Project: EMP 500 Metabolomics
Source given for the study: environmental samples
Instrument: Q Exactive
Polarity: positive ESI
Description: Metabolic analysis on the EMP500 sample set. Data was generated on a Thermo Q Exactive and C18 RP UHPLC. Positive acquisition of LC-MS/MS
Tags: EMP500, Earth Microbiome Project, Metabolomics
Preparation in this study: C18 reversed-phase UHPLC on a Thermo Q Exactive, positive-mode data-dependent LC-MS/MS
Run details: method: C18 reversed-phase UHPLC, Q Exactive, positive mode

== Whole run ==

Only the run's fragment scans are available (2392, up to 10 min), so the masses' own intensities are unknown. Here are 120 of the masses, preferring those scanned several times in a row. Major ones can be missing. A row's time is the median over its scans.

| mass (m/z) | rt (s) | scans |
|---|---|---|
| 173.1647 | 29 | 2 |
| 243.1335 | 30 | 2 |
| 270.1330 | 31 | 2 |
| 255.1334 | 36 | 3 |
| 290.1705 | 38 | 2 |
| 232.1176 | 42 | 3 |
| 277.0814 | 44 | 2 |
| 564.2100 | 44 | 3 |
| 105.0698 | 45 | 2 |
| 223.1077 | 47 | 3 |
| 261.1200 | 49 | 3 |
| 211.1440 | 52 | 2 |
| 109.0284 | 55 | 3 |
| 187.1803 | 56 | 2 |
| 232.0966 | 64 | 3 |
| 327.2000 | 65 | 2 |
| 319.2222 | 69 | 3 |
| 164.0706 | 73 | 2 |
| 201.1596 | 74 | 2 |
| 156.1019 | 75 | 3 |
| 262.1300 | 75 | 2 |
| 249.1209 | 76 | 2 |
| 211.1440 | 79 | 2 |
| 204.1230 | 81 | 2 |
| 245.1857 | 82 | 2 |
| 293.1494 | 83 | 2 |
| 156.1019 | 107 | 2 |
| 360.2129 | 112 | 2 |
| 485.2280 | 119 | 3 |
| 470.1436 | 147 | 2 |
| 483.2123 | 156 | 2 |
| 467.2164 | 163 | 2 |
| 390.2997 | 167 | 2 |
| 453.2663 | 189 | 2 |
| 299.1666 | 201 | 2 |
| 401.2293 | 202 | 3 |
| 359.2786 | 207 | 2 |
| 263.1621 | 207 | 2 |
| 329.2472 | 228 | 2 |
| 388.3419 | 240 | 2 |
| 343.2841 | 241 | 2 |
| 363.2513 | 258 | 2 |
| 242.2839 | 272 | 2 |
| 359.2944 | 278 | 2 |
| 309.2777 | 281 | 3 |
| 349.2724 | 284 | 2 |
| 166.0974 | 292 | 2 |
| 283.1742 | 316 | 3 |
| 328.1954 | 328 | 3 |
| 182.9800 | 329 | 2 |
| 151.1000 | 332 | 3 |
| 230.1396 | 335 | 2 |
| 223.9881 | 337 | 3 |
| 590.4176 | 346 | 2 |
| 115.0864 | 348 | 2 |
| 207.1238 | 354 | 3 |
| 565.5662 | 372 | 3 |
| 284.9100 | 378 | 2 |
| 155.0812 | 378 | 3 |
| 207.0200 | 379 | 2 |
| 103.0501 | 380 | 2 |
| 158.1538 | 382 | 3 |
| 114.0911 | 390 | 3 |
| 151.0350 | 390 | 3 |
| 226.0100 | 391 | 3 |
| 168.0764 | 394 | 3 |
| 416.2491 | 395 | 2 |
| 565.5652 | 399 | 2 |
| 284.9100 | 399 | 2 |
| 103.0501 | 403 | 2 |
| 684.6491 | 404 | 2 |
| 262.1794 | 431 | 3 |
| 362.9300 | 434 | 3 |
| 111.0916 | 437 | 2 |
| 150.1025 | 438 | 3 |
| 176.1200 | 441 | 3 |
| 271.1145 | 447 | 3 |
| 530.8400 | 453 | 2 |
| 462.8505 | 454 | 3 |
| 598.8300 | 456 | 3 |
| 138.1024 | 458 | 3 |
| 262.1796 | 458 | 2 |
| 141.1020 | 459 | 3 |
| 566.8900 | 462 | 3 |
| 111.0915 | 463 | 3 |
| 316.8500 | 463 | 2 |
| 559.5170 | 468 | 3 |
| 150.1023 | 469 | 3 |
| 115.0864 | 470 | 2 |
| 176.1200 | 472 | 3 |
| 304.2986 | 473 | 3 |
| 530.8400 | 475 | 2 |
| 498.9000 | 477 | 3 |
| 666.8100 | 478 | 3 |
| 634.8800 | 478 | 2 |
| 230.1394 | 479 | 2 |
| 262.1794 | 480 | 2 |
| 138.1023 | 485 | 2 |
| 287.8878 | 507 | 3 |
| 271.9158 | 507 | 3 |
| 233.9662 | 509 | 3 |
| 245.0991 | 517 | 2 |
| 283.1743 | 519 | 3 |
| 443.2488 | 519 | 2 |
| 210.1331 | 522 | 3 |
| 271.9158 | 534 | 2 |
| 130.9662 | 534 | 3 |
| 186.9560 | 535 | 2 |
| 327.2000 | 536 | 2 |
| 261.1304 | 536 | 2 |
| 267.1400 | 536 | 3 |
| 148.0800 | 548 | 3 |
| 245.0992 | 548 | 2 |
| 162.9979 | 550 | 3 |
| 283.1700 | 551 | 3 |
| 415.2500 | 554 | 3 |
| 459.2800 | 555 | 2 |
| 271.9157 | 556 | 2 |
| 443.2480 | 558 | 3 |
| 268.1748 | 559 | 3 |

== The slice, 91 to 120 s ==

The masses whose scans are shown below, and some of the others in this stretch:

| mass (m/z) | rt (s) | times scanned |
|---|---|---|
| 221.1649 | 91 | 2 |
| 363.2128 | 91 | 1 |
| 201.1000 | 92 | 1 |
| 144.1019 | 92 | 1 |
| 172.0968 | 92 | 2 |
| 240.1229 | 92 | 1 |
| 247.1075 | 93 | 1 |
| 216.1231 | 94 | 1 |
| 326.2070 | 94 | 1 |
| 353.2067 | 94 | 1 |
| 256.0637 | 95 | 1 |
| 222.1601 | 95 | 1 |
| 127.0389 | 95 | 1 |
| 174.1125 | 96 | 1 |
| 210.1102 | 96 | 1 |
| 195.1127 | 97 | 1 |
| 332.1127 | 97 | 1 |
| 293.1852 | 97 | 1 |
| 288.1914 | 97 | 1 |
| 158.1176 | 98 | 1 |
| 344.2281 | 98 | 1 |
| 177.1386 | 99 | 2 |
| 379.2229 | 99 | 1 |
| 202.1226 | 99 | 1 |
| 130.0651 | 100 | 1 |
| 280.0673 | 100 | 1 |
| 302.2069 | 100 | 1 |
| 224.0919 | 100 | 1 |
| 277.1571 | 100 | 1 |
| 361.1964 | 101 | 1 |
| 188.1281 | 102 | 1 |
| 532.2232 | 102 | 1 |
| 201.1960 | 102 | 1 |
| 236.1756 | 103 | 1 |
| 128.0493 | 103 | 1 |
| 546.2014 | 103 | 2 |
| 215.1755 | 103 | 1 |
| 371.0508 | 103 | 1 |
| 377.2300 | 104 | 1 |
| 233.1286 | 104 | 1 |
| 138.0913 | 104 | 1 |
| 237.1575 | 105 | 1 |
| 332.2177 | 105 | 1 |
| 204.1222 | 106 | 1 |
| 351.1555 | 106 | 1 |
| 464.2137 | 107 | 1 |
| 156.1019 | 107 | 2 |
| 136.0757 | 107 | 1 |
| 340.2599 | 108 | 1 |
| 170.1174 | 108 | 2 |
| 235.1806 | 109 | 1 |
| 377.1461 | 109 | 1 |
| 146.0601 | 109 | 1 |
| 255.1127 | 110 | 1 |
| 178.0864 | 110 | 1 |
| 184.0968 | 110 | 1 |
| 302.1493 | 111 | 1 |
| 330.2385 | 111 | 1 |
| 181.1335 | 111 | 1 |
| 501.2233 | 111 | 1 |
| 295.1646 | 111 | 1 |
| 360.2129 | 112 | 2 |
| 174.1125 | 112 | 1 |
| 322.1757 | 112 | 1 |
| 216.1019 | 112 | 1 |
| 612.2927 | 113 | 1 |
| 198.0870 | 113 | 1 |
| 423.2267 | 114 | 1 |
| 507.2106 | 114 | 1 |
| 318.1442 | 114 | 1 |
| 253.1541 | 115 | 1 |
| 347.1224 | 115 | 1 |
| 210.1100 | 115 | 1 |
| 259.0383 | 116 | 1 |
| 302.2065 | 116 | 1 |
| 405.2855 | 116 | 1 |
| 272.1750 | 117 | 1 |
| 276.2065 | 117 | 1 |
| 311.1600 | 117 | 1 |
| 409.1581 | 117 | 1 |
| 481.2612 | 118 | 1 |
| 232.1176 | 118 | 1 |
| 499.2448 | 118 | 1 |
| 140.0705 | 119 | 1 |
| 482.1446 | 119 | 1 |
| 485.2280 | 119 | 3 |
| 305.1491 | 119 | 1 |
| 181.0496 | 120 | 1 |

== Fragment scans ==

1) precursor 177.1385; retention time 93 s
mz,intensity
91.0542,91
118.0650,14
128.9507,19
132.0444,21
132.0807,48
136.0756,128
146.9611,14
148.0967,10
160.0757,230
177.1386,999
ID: Ion formula C11H17N2+; adduct and structure open. This ion alone may not settle the call.

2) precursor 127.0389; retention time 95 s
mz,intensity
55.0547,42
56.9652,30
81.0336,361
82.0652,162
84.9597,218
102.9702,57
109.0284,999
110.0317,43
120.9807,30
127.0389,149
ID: Ion formula C6H7O3+; adduct and structure open.
Peak formulas, by exact mass:
- 55.0547 = C4H7+
- 81.0336 = C5H5O+
- 109.0284 = C6H5O2+
- 127.0389 = C6H7O3+ precursor

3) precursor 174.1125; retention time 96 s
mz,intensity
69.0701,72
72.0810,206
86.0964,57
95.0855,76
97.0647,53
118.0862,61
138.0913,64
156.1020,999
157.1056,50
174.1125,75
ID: Ion C8H16NO3+, likely [M+H]+ of C8H15NO3; structure open.
Peak formulas, by exact mass:
- 69.0701 = C5H9+
- 72.0810 = C4H10N+
- 86.0964 = C5H12N+
- 95.0855 = C7H11+
- 97.0647 = C6H9O+
- 118.0862 = C5H12NO2+
- 138.0913 = C8H12NO+
- 156.1020 = C8H14NO2+
- 174.1125 = C8H16NO3+ precursor

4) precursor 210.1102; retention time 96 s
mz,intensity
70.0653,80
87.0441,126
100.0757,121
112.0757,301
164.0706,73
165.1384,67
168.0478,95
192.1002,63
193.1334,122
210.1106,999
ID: Ion C9H17NNaO3+, likely [M+Na]+ of C9H17NO3; structure open. This ion alone may not settle the call.
Peak formulas, by exact mass:
- 70.0653 = C4H8N+
- 87.0441 = C4H7O2+
- 100.0757 = C5H10NO+
- 112.0757 = C6H10NO+
- 192.1002 = C9H15NNaO2+
- 210.1106 = C9H17NNaO3+ precursor

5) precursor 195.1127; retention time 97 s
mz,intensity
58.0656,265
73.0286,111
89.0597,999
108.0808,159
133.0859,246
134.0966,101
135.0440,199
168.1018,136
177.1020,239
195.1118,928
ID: Ion formula C10H15N2O2+; adduct and structure open.
Peak formulas, by exact mass:
- 58.0656 = C3H8N+
- 73.0286 = C3H5O2+
- 108.0808 = C7H10N+
- 134.0966 = C9H12N+
- 135.0440 = C8H7O2+
- 168.1018 = C9H14NO2+
- 177.1020 = C10H13N2O+
- 195.1118 = C10H15N2O2+ precursor

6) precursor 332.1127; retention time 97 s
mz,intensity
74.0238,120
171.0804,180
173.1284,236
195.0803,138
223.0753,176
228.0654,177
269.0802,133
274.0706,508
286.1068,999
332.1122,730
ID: Tentative composition C17H18NO6+.
Peak formulas, by exact mass:
- 74.0238 = C2H4NO2+
- 171.0804 = C12H11O+
- 195.0803 = C14H11O+
- 223.0753 = C15H11O2+
- 228.0654 = C13H10NO3+
- 269.0802 = C16H13O4+
- 274.0706 = C14H12NO5+
- 286.1068 = C16H16NO4+
- 332.1122 = C17H18NO6+ precursor

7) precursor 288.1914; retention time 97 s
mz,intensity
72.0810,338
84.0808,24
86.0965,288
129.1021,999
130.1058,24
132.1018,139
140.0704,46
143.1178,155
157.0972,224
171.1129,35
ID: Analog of ValylIsoleucine (CCC(C)C(NC(=O)C(N)C(C)C)C(=O)O); mass difference +57.0215, +C2H3NO. Ion C13H26N3O4+, neutral C13H25N3O4. Treat the relationship as a lead only.
Peak formulas, by exact mass:
- 72.0810 = C4H10N+
- 84.0808 = C5H10N+
- 86.0965 = C5H12N+
- 129.1021 = C6H13N2O+
- 132.1018 = C6H14NO2+
- 143.1178 = C7H15N2O+

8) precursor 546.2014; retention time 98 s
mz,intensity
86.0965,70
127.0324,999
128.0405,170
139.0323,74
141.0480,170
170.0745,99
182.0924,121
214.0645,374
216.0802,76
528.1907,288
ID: Neutral losses: H2O to 528.1907. By mass alone: 86.0965 C5H12N+. Formula: undetermined. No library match.

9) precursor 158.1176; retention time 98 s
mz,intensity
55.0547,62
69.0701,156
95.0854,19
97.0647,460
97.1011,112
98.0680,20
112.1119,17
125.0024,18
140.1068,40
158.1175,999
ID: Ion formula C8H16NO2+; adduct and structure open.
Peak formulas, by exact mass:
- 55.0547 = C4H7+
- 69.0701 = C5H9+
- 95.0854 = C7H11+
- 97.0647 = C6H9O+
- 97.1011 = C7H13+
- 140.1068 = C8H14NO+
- 158.1175 = C8H16NO2+ precursor

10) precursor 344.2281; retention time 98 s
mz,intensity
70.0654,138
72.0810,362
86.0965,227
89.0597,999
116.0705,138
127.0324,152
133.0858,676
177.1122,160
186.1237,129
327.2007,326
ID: Ion formula C14H34NO8+; adduct and structure open.
Peak formulas, by exact mass:
- 89.0597 = C4H9O2+
- 133.0858 = C6H13O3+
- 177.1122 = C8H17O4+
- 327.2007 = C14H31O8+

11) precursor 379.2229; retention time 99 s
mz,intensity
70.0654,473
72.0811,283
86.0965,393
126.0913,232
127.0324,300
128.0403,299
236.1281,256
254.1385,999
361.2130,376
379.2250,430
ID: Neutral losses: H2O to 361.2130. Formula candidates: C20H31N2O5+, score 0.64. The first would be C20H30N2O5 as [M+H]+. Assuming C20H31N2O5+: fragment formulas: 361.2130 C20H29N2O4+, 254.1385 C13H20NO4+, 236.1281 C13H18NO3+, 126.0913 C7H12NO+, 86.0965 C5H12N+, 72.0811 C4H10N+, 70.0654 C4H8N+. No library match.

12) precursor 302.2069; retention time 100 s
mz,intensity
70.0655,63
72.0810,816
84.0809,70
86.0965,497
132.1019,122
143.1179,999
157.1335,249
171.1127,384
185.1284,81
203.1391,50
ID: Ion C14H28N3O4+, likely [M+H]+ of C14H27N3O4; structure open.
Peak formulas, by exact mass:
- 70.0655 = C4H8N+
- 72.0810 = C4H10N+
- 84.0809 = C5H10N+
- 86.0965 = C5H12N+
- 132.1019 = C6H14NO2+
- 143.1179 = C7H15N2O+
- 157.1335 = C8H17N2O+
- 171.1127 = C8H15N2O2+
- 185.1284 = C9H17N2O2+
- 203.1391 = C9H19N2O3+
Ranked candidates for C14H27N3O4 [M+H]+:
- Ala-Val-Ile, CCC(C)C(NC(=O)C(NC(=O)C(C)N)C(C)C)C(=O)O, p=0.18
- Ala-Val-Leu, CC(C)CC(NC(=O)C(NC(=O)C(C)N)C(C)C)C(=O)O, p=0.12
- not listed, p=0.70

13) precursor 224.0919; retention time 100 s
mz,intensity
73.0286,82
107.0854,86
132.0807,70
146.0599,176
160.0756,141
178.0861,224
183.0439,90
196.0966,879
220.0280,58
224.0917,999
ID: Ion C11H14NO4+, likely [M+H]+ of C11H13NO4; structure open.
Peak formulas, by exact mass:
- 73.0286 = C3H5O2+
- 107.0854 = C8H11+
- 132.0807 = C9H10N+
- 146.0599 = C9H8NO+
- 160.0756 = C10H10NO+
- 178.0861 = C10H12NO2+
- 196.0966 = C10H14NO3+
- 224.0917 = C11H14NO4+ precursor

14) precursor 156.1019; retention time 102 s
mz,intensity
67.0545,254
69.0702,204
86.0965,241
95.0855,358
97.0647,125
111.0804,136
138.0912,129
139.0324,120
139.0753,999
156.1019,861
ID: Ion formula C8H14NO2+; adduct and structure open.
Peak formulas, by exact mass:
- 67.0545 = C5H7+
- 69.0702 = C5H9+
- 86.0965 = C5H12N+
- 95.0855 = C7H11+
- 97.0647 = C6H9O+
- 111.0804 = C7H11O+
- 138.0912 = C8H12NO+
- 139.0753 = C8H11O2+
- 156.1019 = C8H14NO2+ precursor

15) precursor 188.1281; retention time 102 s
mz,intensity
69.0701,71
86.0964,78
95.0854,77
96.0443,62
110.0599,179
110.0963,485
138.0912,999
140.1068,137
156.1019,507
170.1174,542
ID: Ion C9H18NO3+, likely [M+H]+ of C9H17NO3; structure open.
Peak formulas, by exact mass:
- 69.0701 = C5H9+
- 86.0964 = C5H12N+
- 95.0854 = C7H11+
- 96.0443 = C5H6NO+
- 110.0599 = C6H8NO+
- 110.0963 = C7H12N+
- 138.0912 = C8H12NO+
- 140.1068 = C8H14NO+
- 156.1019 = C8H14NO2+
- 170.1174 = C9H16NO2+

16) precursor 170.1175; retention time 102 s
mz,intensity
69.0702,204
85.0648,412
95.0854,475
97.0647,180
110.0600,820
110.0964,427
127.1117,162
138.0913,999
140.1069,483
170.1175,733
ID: Ion formula C9H16NO2+; adduct and structure open.
Peak formulas, by exact mass:
- 69.0702 = C5H9+
- 85.0648 = C5H9O+
- 95.0854 = C7H11+
- 97.0647 = C6H9O+
- 110.0600 = C6H8NO+
- 110.0964 = C7H12N+
- 127.1117 = C8H15O+
- 138.0913 = C8H12NO+
- 140.1069 = C8H14NO+
- 170.1175 = C9H16NO2+ precursor

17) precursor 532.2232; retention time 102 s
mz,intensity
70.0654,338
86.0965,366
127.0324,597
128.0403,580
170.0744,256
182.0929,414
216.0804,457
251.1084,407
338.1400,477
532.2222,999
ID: By mass alone: 86.0965 C5H12N+, 70.0654 C4H8N+. Often a marker: 86.0965 (leucine or isoleucine immonium), 70.0654 (proline immonium); isomers are possible. Formula candidates: C28H35N3NaO4S+, score 0.08. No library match.

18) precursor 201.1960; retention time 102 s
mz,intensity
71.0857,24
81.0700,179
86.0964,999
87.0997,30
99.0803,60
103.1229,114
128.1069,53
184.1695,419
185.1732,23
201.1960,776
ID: C11H24N2O, [M+H]+, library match (level 2). SMILES CCCCCC(=O)NCCCCCN.
Peak formulas, by exact mass:
- 71.0857 = C5H11+ (*CCCCC)
- 81.0700 = C6H9+
- 86.0964 = C5H12N+ (*CCCCCN)
- 99.0803 = C6H11O+ (*C(=O)CCCCC)
- 103.1229 = C5H15N2+ (*NCCCCCN)
- 128.1069 = C7H14NO+ (*CNC(=O)CCCCC)
- 184.1695 = C11H22NO+
- 201.1960 = C11H25N2O+ precursor

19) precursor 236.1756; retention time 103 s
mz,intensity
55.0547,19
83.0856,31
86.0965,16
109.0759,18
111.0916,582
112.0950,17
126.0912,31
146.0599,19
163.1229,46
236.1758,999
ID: Ion formula C13H22N3O+; adduct and structure open.
Peak formulas, by exact mass:
- 83.0856 = C6H11+
- 111.0916 = C6H11N2+
- 126.0912 = C7H12NO+
- 163.1229 = C10H15N2+
- 236.1758 = C13H22N3O+ precursor

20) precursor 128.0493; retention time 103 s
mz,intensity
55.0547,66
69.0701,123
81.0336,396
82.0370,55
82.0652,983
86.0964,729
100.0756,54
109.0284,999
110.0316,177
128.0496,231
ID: Tentative composition C9H6N+. This ion alone may not settle the call. Some main peaks are unassigned, so the spectrum may be mixed.

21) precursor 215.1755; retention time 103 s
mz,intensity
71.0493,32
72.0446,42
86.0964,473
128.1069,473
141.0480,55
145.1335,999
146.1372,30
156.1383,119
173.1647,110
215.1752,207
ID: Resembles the [M+H]+ spectrum of a known compound (CCC(=O)NCCCCCNC(C)=O, m/z 201.1598); the precursor differs by +CH2. Ion C11H23N2O2+, neutral C11H22N2O2. Probably one more CH2 (methylated form or homolog); the site is not known.
Peak formulas, by exact mass:
- 71.0493 = C4H7O+
- 72.0446 = C3H6NO+
- 86.0964 = C5H12N+
- 128.1069 = C7H14NO+
- 145.1335 = C7H17N2O+
- 156.1383 = C9H18NO+
- 173.1647 = C9H21N2O+
- 215.1752 = C11H23N2O2+ precursor

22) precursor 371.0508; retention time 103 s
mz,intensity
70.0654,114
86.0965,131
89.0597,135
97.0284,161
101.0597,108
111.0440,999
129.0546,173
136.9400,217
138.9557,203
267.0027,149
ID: By mass alone: 129.0546 C6H9O3+, 111.0440 C6H7O2+, 101.0597 C5H9O2+, 97.0284 C5H5O2+, 89.0597 C4H9O2+, 86.0965 C5H12N+, 70.0654 C4H8N+. Formula candidates: C12H16N2NaO8S+, score 0.32; C18H15N2O3S2+, score 0.30. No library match.

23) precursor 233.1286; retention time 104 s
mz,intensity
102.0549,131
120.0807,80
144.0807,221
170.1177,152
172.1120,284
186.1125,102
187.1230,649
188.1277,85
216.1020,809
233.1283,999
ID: Ion formula C13H17N2O2+; adduct and structure open.
Peak formulas, by exact mass:
- 102.0549 = C4H8NO2+
- 120.0807 = C8H10N+
- 144.0807 = C10H10N+
- 172.1120 = C12H14N+
- 187.1230 = C12H15N2+
- 216.1020 = C13H14NO2+
- 233.1283 = C13H17N2O2+ precursor

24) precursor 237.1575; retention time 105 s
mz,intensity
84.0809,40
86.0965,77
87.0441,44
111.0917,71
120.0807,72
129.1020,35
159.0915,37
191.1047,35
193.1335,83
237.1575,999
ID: Comes out with scan 21, and the two masses fit one molecule, C11H22N2O2, as [M+H]+ there and [M+Na]+ here. That would make the ion C11H22N2NaO2+.
Peak formulas, by exact mass:
- 84.0809 = C5H10N+
- 86.0965 = C5H12N+
- 87.0441 = C4H7O2+
- 111.0917 = C6H11N2+
- 120.0807 = C8H10N+
- 129.1020 = C6H13N2O+
- 191.1047 = C10H16NaO2+
- 237.1575 = C11H22N2NaO2+ precursor

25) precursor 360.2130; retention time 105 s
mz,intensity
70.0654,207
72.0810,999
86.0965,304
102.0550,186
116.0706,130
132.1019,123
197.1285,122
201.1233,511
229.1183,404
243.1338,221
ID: Ion C16H30N3O6+, likely [M+H]+ of C16H29N3O6; structure open.
Peak formulas, by exact mass:
- 70.0654 = C4H8N+
- 72.0810 = C4H10N+
- 86.0965 = C5H12N+
- 102.0550 = C4H8NO2+
- 116.0706 = C5H10NO2+
- 132.1019 = C6H14NO2+
- 197.1285 = C10H17N2O2+
- 201.1233 = C9H17N2O3+
- 229.1183 = C10H17N2O4+
- 243.1338 = C11H19N2O4+
Ranked candidates for C16H29N3O6 [M+H]+:
- Val-Glu-Ile, CCC(C)C(NC(=O)C(CCC(=O)O)NC(=O)C(N)C(C)C)C(=O)O, p=0.07
- Glu-Val-Ile, CCC(C)C(NC(=O)C(NC(=O)C(N)CCC(=O)O)C(C)C)C(=O)O, p=0.03
- not listed, p=0.90

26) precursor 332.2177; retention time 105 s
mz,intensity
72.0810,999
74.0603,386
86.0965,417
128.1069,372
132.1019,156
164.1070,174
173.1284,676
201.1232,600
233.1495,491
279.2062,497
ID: Ion C15H30N3O5+, likely [M+H]+ of C15H29N3O5; structure open.
Peak formulas, by exact mass:
- 72.0810 = C4H10N+
- 74.0603 = C3H8NO+
- 86.0965 = C5H12N+
- 128.1069 = C7H14NO+
- 132.1019 = C6H14NO2+
- 164.1070 = C10H14NO+
- 173.1284 = C8H17N2O2+
- 201.1232 = C9H17N2O3+
- 233.1495 = C10H21N2O4+
Ranked candidates for C15H29N3O5 [M+H]+:
- Val-Thr-Leu, CC(C)CC(NC(=O)C(NC(=O)C(N)C(C)C)C(C)O)C(=O)O, p=0.13
- Val-Thr-Ile, CCC(C)C(NC(=O)C(NC(=O)C(N)C(C)C)C(C)O)C(=O)O, p=0.05
- not listed, p=0.82

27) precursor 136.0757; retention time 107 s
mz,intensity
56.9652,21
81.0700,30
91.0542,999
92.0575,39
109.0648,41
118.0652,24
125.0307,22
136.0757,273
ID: Ion formula C8H10NO+; adduct and structure open.
Peak formulas, by exact mass:
- 91.0542 = C7H7+
- 109.0648 = C7H9O+
- 136.0757 = C8H10NO+ precursor

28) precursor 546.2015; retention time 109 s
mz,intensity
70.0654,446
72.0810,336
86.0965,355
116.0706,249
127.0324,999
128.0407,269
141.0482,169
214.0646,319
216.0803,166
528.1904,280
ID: Neutral losses: H2O to 528.1904. By mass alone: 116.0706 C5H10NO2+, 86.0965 C5H12N+, 72.0810 C4H10N+, 70.0654 C4H8N+. Often a marker: 86.0965 (leucine or isoleucine immonium), 70.0654 (proline immonium); isomers are possible. Formula: undetermined. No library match.

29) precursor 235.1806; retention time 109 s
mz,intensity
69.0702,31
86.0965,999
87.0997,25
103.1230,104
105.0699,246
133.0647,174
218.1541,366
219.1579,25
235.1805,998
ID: Ion C14H23N2O+, likely [M+H]+ of C14H22N2O; structure open.
Peak formulas, by exact mass:
- 86.0965 = C5H12N+
- 103.1230 = C5H15N2+
- 105.0699 = C8H9+
- 133.0647 = C9H9O+
- 218.1541 = C14H20NO+
- 235.1805 = C14H23N2O+ precursor
Ranked candidates for C14H22N2O [M+H]+:
- N-(5-aminopentyl)-3-phenylpropanamide, NCCCCCNC(=O)CCc1ccccc1 (in silico), p=0.13
- N-(5-aminopentyl)-2-(4-methylphenyl)acetamide, Cc1ccc(CC(=O)NCCCCCN)cc1, p=0.04
- not listed, p=0.83

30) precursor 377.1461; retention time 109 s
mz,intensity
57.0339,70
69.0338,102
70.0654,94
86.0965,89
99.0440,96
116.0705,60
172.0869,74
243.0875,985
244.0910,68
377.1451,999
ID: Tentative: Riboflavin (C17H20N4O6, [M+H]+), Cc1cc2nc3c(=O)[nH]c(=O)nc-3n(CC(O)C(O)C(O)CO)c2cc1C, or a close isomer.
Peak formulas, by exact mass:
- 57.0339 = C3H5O+
- 69.0338 = C4H5O+
- 99.0440 = C5H7O2+
- 172.0869 = C10H10N3+
- 377.1451 = C17H21N4O6+ precursor

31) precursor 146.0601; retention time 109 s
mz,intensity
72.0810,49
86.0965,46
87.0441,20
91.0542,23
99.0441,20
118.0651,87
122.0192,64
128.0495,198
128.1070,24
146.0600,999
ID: Ion formula C9H8NO+; adduct and structure open.
Peak formulas, by exact mass:
- 91.0542 = C7H7+
- 118.0651 = C8H8N+
- 128.0495 = C9H6N+
- 146.0600 = C9H8NO+ precursor

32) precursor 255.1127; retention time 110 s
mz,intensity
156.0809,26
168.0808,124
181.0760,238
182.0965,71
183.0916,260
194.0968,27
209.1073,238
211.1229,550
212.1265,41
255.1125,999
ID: Ion C15H15N2O2+, likely [M+H]+ of C15H14N2O2; structure open.
Peak formulas, by exact mass:
- 156.0809 = C11H10N+
- 168.0808 = C12H10N+
- 181.0760 = C12H9N2+
- 182.0965 = C13H12N+
- 183.0916 = C12H11N2+
- 194.0968 = C14H12N+
- 209.1073 = C14H13N2+
- 211.1229 = C14H15N2+
- 255.1125 = C15H15N2O2+ precursor

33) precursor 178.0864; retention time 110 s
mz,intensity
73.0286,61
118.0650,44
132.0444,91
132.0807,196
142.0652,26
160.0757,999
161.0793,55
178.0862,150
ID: Ion C10H12NO2+, likely [M+H]+ of C10H11NO2; structure open.
Peak formulas, by exact mass:
- 73.0286 = C3H5O2+
- 118.0650 = C8H8N+
- 132.0444 = C8H6NO+
- 132.0807 = C9H10N+
- 160.0757 = C10H10NO+
- 178.0862 = C10H12NO2+ precursor
Ranked candidates for C10H11NO2 [M+H]+:
- 3-(2-hydroxyethyl)-1,3-dihydroindol-2-one, O=C1Nc2ccccc2C1CCO, p=0.09
- 3-hydroxy-1,3,4,5-tetrahydro-1-benzazepin-2-one, O=C1Nc2ccccc2CCC1O, p=0.08
- 3a-Hydroxyfuroindoline, OC12CCOC1Nc1ccccc12, p=0.04
- CC1c2ccccc2NC(=O)C1O (in silico), p=0.03
- not listed, p=0.76

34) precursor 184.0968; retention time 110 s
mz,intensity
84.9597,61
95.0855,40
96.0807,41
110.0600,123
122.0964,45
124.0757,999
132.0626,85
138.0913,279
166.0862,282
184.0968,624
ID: Ion C9H14NO3+, likely [M+H]+ of C9H13NO3; structure open.
Peak formulas, by exact mass:
- 96.0807 = C6H10N+
- 110.0600 = C6H8NO+
- 122.0964 = C8H12N+
- 124.0757 = C7H10NO+
- 138.0913 = C8H12NO+
- 166.0862 = C9H12NO2+
- 184.0968 = C9H14NO3+ precursor
Ranked candidates for C9H13NO3 [M+H]+:
- CC1(C)OC(=O)C2C(=O)NCCC21, p=0.07
- O=C(O)CC12CCCN1C(=O)CC2 (in silico), p=0.04
- not listed, p=0.89

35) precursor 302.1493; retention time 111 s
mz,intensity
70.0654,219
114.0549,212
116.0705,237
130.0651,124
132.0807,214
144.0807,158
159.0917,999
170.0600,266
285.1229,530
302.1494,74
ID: Formula C16H19N3O3, ion [M+H]+. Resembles trp-pro (NC(Cc1c[nH]c2ccccc12)C(=O)N1CCCC1C(=O)O) but not peak for peak; possibly an isomer.
Peak formulas, by exact mass:
- 132.0807 = C9H10N+
- 144.0807 = C10H10N+
- 159.0917 = C10H11N2+
- 170.0600 = C11H8NO+
- 285.1229 = C16H17N2O3+
- 302.1494 = C16H20N3O3+ precursor

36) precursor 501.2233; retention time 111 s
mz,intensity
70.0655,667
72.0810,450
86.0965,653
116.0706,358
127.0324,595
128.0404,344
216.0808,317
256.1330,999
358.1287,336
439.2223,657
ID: By mass alone: 116.0706 C5H10NO2+, 86.0965 C5H12N+, 72.0810 C4H10N+, 70.0655 C4H8N+. Often a marker: 86.0965 (leucine or isoleucine immonium), 70.0655 (proline immonium); isomers are possible. Formula candidates: C27H37N2O3S2+, score 0.10. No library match.

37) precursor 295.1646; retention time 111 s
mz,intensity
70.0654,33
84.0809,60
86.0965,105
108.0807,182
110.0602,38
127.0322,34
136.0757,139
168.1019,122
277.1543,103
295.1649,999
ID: Ion formula C15H23N2O4+; adduct and structure open.
Peak formulas, by exact mass:
- 70.0654 = C4H8N+
- 84.0809 = C5H10N+
- 86.0965 = C5H12N+
- 108.0807 = C7H10N+
- 110.0602 = C6H8NO+
- 136.0757 = C8H10NO+
- 168.1019 = C9H14NO2+
- 277.1543 = C15H21N2O3+
- 295.1649 = C15H23N2O4+ precursor

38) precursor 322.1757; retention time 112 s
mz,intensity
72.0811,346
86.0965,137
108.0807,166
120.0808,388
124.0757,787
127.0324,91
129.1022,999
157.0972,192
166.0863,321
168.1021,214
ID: Ion C16H24N3O4+, likely [M+H]+ of C16H23N3O4; structure open.
Peak formulas, by exact mass:
- 72.0811 = C4H10N+
- 86.0965 = C5H12N+
- 108.0807 = C7H10N+
- 120.0808 = C8H10N+
- 124.0757 = C7H10NO+
- 129.1022 = C6H13N2O+
- 157.0972 = C7H13N2O2+
- 166.0863 = C9H12NO2+
- 168.1021 = C9H14NO2+

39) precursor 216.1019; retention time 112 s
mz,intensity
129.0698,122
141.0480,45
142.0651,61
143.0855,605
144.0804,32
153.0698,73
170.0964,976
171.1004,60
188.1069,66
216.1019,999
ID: Ion C13H14NO2+, likely [M+H]+ of C13H13NO2; structure open.
Peak formulas, by exact mass:
- 129.0698 = C10H9+
- 142.0651 = C10H8N+
- 143.0855 = C11H11+
- 153.0698 = C12H9+
- 170.0964 = C12H12N+
- 188.1069 = C12H14NO+
- 216.1019 = C13H14NO2+ precursor

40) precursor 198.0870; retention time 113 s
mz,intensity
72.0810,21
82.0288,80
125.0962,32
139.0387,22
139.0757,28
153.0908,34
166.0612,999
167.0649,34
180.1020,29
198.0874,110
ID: Ion C8H12N3O3+, likely [M+H]+ of C8H11N3O3; structure open.
Peak formulas, by exact mass:
- 82.0288 = C4H4NO+
- 166.0612 = C7H8N3O2+
- 198.0874 = C8H12N3O3+ precursor

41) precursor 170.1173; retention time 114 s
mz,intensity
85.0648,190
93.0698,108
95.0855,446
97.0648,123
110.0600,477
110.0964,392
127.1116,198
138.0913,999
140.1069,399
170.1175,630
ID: Ion C9H16NO2+, likely [M+H]+ of C9H15NO2; structure open.
Peak formulas, by exact mass:
- 85.0648 = C5H9O+
- 93.0698 = C7H9+
- 95.0855 = C7H11+
- 97.0648 = C6H9O+
- 110.0600 = C6H8NO+
- 110.0964 = C7H12N+
- 127.1116 = C8H15O+
- 138.0913 = C8H12NO+
- 140.1069 = C8H14NO+
- 170.1175 = C9H16NO2+ precursor

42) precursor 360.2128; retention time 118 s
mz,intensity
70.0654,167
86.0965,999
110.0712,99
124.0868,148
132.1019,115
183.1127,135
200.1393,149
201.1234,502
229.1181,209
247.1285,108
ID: Ion C16H30N3O6+, likely [M+H]+ of C16H29N3O6; structure open.
Peak formulas, by exact mass:
- 70.0654 = C4H8N+
- 86.0965 = C5H12N+
- 110.0712 = C5H8N3+
- 124.0868 = C6H10N3+
- 132.1019 = C6H14NO2+
- 183.1127 = C9H15N2O2+
- 200.1393 = C9H18N3O2+
- 201.1234 = C9H17N2O3+
- 229.1181 = C10H17N2O4+
- 247.1285 = C10H19N2O5+
Ranked candidates for C16H29N3O6 [M+H]+:
- Ile-Asp-Ile, CCC(C)C(N)C(=O)NC(CC(=O)O)C(=O)NC(C(=O)O)C(C)CC, p=0.13
- Leu-Asp-Ile, CCC(C)C(NC(=O)C(CC(=O)O)NC(=O)C(N)CC(C)C)C(=O)O, p=0.08
- Ile-Asp-Leu, CCC(C)C(N)C(=O)NC(CC(=O)O)C(=O)NC(CC(C)C)C(=O)O, p=0.06
- Leu-Asp-Leu, CC(C)CC(N)C(=O)NC(CC(=O)O)C(=O)NC(CC(C)C)C(=O)O, p=0.06
- not listed, p=0.67

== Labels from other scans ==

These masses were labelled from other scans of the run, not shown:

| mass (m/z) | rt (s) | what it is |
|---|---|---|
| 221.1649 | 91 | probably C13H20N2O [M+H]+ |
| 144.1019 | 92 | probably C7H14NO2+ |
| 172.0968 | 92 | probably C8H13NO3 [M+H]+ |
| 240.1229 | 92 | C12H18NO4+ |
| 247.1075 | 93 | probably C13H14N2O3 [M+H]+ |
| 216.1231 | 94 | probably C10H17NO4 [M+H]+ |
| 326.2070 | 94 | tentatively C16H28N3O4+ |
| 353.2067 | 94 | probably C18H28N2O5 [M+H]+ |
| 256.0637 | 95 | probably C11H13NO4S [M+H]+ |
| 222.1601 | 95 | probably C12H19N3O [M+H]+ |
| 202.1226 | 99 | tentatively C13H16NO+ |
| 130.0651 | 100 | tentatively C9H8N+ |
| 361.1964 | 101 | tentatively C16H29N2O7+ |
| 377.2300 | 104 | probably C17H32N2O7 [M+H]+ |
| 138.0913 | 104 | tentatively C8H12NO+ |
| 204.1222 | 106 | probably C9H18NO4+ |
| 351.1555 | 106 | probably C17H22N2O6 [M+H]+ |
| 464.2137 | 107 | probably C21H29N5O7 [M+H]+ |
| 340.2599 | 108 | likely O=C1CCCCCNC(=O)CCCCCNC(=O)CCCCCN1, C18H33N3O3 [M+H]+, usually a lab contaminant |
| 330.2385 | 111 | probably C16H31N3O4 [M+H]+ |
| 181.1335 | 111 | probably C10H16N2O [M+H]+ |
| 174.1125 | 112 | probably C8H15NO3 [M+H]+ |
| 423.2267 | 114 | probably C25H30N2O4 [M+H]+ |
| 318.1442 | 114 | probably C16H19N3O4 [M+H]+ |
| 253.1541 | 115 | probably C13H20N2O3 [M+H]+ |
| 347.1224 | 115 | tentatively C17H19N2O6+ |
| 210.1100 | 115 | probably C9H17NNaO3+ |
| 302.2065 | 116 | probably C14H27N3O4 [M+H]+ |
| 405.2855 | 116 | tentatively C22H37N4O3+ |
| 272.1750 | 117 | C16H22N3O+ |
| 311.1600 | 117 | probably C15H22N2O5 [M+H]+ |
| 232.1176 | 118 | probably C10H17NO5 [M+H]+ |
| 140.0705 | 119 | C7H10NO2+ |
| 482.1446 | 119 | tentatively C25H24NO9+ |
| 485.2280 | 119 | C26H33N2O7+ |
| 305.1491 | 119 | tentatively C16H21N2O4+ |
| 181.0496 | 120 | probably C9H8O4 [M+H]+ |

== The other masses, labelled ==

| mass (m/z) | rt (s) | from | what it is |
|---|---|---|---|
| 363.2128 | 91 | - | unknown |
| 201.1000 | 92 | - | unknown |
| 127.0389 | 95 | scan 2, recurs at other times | C6H7O3+ (perhaps background, or a peak's tail) |
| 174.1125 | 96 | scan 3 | probably C8H15NO3 [M+H]+ |
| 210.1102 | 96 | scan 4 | probably C9H17NO3 [M+Na]+ |
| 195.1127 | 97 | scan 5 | C10H15N2O2+ |
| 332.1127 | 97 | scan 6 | tentatively C17H18NO6+ |
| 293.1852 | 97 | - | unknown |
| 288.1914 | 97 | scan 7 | C13H26N3O4+ |
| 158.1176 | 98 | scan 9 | C8H16NO2+ |
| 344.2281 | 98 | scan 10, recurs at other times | C14H34NO8+ (perhaps background, or a peak's tail) |
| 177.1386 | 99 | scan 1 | probably C11H17N2+ |
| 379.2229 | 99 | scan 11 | unknown |
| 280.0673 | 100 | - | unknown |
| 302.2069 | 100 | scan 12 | probably C14H27N3O4 [M+H]+ |
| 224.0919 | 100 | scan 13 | probably C11H13NO4 [M+H]+ |
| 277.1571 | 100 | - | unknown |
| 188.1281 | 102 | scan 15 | probably C9H17NO3 [M+H]+ |
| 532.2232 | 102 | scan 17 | unknown |
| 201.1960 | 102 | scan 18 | putatively CCCCCC(=O)NCCCCCN, C11H24N2O [M+H]+ |
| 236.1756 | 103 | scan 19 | C13H22N3O+ |
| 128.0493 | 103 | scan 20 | tentatively C9H6N+ (the spectrum may be mixed) |
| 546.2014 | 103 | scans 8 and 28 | unknown |
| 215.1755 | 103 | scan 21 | probably C11H22N2O2 [M+H]+ |
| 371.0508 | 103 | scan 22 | unknown |
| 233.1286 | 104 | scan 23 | C13H17N2O2+ |
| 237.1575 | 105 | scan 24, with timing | probably [M+Na]+ of the molecule that gives 215.1755 (C11H22N2O2) |
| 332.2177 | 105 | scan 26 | probably C15H29N3O5 [M+H]+ |
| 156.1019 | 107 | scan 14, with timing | probably [M+H-H2O]+ of the molecule that gives 174.1125 (C8H15NO3) |
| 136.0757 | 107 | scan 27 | C8H10NO+ |
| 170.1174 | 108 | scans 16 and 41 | probably C9H15NO2 [M+H]+ |
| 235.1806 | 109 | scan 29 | probably C14H22N2O [M+H]+ |
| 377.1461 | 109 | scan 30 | tentatively Riboflavin or an isomer, C17H20N4O6 [M+H]+ |
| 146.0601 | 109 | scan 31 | C9H8NO+ |
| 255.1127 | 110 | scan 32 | probably C15H14N2O2 [M+H]+ |
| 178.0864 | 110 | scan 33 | probably C10H11NO2 [M+H]+ |
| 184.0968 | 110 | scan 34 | probably C9H13NO3 [M+H]+ |
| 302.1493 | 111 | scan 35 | tentatively trp-pro or an isomer, C16H19N3O3 [M+H]+ |
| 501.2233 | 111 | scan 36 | unknown |
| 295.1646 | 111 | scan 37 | C15H23N2O4+ |
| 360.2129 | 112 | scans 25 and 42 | probably C16H29N3O6 [M+H]+ |
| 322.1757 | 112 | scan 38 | probably C16H23N3O4 [M+H]+ |
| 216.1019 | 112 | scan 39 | probably C13H13NO2 [M+H]+ |
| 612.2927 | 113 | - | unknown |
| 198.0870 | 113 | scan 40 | probably C8H11N3O3 [M+H]+ |
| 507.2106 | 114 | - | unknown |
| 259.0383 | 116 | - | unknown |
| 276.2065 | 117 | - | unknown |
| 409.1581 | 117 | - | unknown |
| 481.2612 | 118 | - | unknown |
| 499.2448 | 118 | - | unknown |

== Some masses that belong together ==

- At 103 s, 2 masses probably come from one molecule, C11H22N2O2: 215.1755 [M+H]+ and 237.1575 [M+Na]+.
- At 112 s, 2 masses probably come from one molecule, C8H15NO3: 174.1125 [M+H]+ and 156.1019 [M+H-H2O]+.